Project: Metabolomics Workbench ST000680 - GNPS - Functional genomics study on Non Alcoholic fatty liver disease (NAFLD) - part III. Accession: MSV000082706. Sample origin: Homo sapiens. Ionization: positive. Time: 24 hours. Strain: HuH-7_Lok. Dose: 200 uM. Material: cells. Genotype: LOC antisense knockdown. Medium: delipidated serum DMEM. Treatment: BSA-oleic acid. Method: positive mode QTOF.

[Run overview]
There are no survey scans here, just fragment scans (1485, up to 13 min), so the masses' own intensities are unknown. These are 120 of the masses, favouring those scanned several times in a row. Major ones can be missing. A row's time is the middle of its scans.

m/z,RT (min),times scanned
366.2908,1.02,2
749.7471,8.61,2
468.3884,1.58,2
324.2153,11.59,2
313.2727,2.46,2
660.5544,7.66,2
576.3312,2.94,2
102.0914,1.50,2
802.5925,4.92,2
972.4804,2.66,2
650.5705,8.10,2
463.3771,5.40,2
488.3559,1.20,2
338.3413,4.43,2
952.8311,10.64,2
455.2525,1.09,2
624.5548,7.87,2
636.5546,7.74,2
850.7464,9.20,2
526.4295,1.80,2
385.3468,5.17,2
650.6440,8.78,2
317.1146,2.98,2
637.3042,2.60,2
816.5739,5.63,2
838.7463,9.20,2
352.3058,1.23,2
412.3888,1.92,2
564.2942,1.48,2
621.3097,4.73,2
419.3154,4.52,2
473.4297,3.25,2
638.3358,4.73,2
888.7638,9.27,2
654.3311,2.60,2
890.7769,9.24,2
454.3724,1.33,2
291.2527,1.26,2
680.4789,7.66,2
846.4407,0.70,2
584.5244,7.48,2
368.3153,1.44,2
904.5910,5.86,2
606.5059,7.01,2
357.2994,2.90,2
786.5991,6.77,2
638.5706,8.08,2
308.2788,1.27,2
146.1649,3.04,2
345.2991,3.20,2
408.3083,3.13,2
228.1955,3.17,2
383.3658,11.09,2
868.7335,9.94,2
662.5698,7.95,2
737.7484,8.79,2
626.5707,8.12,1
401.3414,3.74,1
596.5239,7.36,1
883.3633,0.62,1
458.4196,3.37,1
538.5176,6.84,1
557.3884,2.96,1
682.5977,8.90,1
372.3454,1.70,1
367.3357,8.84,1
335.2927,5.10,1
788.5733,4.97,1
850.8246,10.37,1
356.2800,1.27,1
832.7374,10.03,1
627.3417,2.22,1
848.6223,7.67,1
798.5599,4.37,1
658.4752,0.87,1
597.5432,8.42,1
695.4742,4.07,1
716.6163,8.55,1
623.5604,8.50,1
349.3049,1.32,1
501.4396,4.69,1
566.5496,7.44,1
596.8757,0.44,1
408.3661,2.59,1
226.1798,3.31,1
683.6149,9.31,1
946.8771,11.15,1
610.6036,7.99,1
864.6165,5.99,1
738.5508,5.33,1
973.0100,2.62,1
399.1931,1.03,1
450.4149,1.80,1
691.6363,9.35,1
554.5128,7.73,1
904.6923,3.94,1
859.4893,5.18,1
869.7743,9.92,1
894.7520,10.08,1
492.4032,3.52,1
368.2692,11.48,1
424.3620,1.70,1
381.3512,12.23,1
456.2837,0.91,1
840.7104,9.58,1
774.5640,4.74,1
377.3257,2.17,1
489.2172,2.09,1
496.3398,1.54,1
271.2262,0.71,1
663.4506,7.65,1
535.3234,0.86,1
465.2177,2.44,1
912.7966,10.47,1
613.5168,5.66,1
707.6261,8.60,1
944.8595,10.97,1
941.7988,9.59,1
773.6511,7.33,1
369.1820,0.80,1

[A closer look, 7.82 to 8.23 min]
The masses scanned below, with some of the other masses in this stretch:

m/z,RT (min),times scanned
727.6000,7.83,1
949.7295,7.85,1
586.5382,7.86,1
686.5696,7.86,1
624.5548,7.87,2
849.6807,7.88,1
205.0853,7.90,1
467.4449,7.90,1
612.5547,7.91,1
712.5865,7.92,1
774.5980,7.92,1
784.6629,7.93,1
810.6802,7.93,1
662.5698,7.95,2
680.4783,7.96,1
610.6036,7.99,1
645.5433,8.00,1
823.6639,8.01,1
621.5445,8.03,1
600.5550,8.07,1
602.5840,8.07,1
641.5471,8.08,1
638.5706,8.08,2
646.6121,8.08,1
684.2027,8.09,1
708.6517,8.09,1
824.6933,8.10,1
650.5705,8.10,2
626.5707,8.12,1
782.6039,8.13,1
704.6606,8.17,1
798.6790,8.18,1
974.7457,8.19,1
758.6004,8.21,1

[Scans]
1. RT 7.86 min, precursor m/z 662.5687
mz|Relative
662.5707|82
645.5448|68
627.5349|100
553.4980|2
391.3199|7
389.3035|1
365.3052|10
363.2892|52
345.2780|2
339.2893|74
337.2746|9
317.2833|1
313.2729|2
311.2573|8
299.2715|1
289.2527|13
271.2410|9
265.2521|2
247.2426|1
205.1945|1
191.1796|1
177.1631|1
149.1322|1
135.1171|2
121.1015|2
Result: Assigned ions: 645.5448 C41H73O5+, 627.5349 C41H71O4+, 363.2892 C23H39O3+, 339.2893 C21H39O3+. Level 3: DG 18:1_20:3 | C41H72O5 | [M+NH4]+. Double-bond positions are not determined.

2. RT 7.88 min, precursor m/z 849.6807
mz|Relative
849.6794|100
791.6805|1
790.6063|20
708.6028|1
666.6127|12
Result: [M+Na]+ of SM 43:2;O2, C48H95N2O6P. Estimated probability 0.96.

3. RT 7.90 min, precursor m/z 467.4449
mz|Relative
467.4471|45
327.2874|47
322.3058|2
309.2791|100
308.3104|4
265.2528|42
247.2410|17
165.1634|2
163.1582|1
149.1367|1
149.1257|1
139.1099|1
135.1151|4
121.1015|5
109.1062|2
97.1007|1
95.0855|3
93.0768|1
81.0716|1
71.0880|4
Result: Fragments: 327.2874 C20H39O3+, 309.2791 C20H37O2+. Tentative composition C30H59O3+. Estimated probability 0.76.

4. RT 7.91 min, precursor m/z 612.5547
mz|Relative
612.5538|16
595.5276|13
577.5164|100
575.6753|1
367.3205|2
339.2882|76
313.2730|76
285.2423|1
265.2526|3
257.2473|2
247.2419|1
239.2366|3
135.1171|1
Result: Assigned product ions: 595.5276 C37H71O5+, 577.5164 C37H69O4+, 339.2882 C21H39O3+, 313.2730 C19H37O3+. Level 3: DG 16:0_18:1 | C37H70O5 | [M+NH4]+.

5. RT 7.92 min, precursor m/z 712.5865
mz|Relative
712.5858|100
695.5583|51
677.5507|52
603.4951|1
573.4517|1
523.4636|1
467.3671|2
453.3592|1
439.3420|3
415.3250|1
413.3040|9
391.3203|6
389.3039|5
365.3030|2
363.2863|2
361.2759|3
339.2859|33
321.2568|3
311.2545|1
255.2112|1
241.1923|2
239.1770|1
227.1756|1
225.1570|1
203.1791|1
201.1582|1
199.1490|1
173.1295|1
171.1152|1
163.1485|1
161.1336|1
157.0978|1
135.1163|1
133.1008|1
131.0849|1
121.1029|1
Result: C45H78NO5+; most likely C45H74O5 as [M+NH4]+. No structure assigned. Estimated probability 0.97.

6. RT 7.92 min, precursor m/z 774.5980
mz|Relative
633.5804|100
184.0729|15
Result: Assigned ions: 633.5804 C41H77O4+, 184.0729 C5H15NO4P+. Ion formula C43H85NO8P+; adduct and structure open. Estimated probability 1.00. Likely class: Glycerophospholipids.

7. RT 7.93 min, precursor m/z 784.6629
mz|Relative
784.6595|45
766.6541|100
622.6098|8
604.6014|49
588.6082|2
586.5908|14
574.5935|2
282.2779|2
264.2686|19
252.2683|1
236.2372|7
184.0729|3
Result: Assigned product ions: 766.6541 C46H88NO7+, 604.6014 C40H78NO2+, 264.2686 C18H34N+. C46H90NO8+; most likely C46H89NO8 as [M+H]+. No structure assigned. Estimated probability 1.00.

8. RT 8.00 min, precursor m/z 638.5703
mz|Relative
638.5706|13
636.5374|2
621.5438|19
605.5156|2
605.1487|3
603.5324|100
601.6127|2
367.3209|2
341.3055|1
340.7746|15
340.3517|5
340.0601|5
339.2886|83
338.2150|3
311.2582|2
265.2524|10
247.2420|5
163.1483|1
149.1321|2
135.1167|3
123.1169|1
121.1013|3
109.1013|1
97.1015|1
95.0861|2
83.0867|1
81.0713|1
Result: Fragment formulas: 603.5324 C39H71O4+, 339.2886 C21H39O3+. [M+NH4]+ of DG 18:1_18:1, C39H72O5 (rule-based lipid annotation). Chain lengths come from the fragments; sn-positions and double-bond positions are open.

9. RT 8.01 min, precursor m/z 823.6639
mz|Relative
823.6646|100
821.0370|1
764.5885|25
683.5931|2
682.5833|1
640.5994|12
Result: C46H93N2NaO6P+; most likely C46H93N2O6P as [M+Na]+. No structure assigned. Estimated probability 0.99. Likely class: Sphingolipids.

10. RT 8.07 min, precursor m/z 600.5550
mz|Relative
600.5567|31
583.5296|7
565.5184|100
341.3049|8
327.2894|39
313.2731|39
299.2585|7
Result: Fragments: 565.5184 C36H69O4+, 313.2731 C19H37O3+. The fragments point to diacylglycerol: DG 16:0_17:0, C36H70O5, [M+NH4]+. The spectrum gives chain length, not branching or attachment site.

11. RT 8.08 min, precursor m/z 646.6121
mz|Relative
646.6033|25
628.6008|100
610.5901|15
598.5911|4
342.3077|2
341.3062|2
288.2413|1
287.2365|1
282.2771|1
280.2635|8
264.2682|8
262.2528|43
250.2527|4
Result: Fragments: 628.6008 C42H78NO2+, 610.5901 C42H76NO+, 262.2528 C18H32N+. C42H80NO3+; most likely C42H79NO3 as [M+H]+. No structure assigned. Estimated probability 0.99. Likely class: Sphingolipids.

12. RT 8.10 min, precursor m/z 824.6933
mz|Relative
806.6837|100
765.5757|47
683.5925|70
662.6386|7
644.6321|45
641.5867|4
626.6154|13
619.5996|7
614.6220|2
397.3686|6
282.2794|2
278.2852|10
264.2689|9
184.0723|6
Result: Assigned product ions: 806.6837 C49H92NO7+, 644.6321 C43H82NO2+, 278.2852 C19H36N+, 264.2689 C18H34N+. C49H94NO8+; most likely C49H93NO8 as [M+H]+. No structure assigned. Estimated probability 0.93.

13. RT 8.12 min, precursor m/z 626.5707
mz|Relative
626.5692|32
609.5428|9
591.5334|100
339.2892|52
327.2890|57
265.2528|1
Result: Fragments: 609.5428 C38H73O5+, 591.5334 C38H71O4+, 339.2892 C21H39O3+, 327.2890 C20H39O3+. diacylglycerol; DG 17:0_18:1; C38H72O5; [M+NH4]+. Chain lengths come from the fragments; sn-positions and double-bond positions are open.

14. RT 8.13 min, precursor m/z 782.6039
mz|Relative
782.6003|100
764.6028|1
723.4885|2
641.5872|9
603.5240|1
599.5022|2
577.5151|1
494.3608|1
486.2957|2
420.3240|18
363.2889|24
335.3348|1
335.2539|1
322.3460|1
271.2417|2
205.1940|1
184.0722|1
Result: Fragments: 641.5872 C43H77O3+, 599.5022 C39H67O4+, 363.2889 C23H39O3+. Tentatively the lipid PE O-40:4 (C45H84NO7P, [M+H]+). Estimated probability 0.59.

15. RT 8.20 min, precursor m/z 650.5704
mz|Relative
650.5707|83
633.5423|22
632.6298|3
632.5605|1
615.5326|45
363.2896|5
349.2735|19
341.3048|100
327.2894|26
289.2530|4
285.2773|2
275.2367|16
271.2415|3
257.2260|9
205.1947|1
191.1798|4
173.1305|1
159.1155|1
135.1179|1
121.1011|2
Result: Peaks explained: 615.5326 C40H71O4+, 341.3048 C21H41O3+. DG 18:0_19:3, C40H72O5, [M+NH4]+; diacylglycerol by its class-specific fragments. Chain lengths come from the fragments; sn-positions and double-bond positions are open.

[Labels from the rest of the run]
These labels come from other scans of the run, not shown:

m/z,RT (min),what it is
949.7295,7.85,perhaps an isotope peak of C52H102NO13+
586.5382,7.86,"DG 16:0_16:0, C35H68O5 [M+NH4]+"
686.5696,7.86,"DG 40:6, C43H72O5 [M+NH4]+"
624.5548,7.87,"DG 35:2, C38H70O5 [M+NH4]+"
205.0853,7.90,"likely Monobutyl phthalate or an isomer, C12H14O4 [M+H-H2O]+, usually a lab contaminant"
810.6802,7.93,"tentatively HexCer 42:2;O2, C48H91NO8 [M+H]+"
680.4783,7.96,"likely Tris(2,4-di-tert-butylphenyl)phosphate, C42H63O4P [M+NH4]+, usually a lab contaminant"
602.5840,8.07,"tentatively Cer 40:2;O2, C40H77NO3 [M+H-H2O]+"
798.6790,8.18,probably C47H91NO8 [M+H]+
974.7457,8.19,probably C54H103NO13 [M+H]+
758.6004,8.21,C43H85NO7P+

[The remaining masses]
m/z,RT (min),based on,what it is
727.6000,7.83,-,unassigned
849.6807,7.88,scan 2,"SM 43:2;O2, C48H95N2O6P [M+Na]+"
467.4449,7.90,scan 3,tentatively C30H59O3+
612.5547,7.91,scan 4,"DG 16:0_18:1, C37H70O5 [M+NH4]+"
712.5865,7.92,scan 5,probably C45H74O5 [M+NH4]+
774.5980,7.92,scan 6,C43H85NO8P+
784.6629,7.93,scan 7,probably C46H89NO8 [M+H]+
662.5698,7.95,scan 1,"DG 18:1_20:3, C41H72O5 [M+NH4]+"
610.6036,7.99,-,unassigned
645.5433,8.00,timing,probably [M+H]+ of the molecule that gives 662.5698 (DG 18:1_20:3)
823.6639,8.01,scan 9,probably C46H93N2O6P [M+Na]+
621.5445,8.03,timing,probably [M+H]+ of the molecule that gives 638.5706 (DG 18:1_18:1)
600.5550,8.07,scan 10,"DG 16:0_17:0, C36H70O5 [M+NH4]+"
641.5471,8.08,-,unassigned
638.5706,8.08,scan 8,"DG 18:1_18:1, C39H72O5 [M+NH4]+"
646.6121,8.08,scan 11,probably C42H79NO3 [M+H]+
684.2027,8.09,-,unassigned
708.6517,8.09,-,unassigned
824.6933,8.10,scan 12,probably C49H93NO8 [M+H]+
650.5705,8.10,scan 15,"DG 18:0_19:3, C40H72O5 [M+NH4]+"
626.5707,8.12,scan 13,"DG 17:0_18:1, C38H72O5 [M+NH4]+"
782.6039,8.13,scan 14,"tentatively PE O-40:4, C45H84NO7P [M+H]+"
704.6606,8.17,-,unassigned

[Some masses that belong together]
- At 7.95 min, 2 masses probably come from one molecule, DG 18:1_20:3 (C41H72O5): 662.5698 [M+NH4]+ and 645.5433 [M+H]+.
- At 8.08 min, 2 masses probably come from one molecule, DG 18:1_18:1 (C39H72O5): 638.5706 [M+NH4]+ and 621.5445 [M+H]+.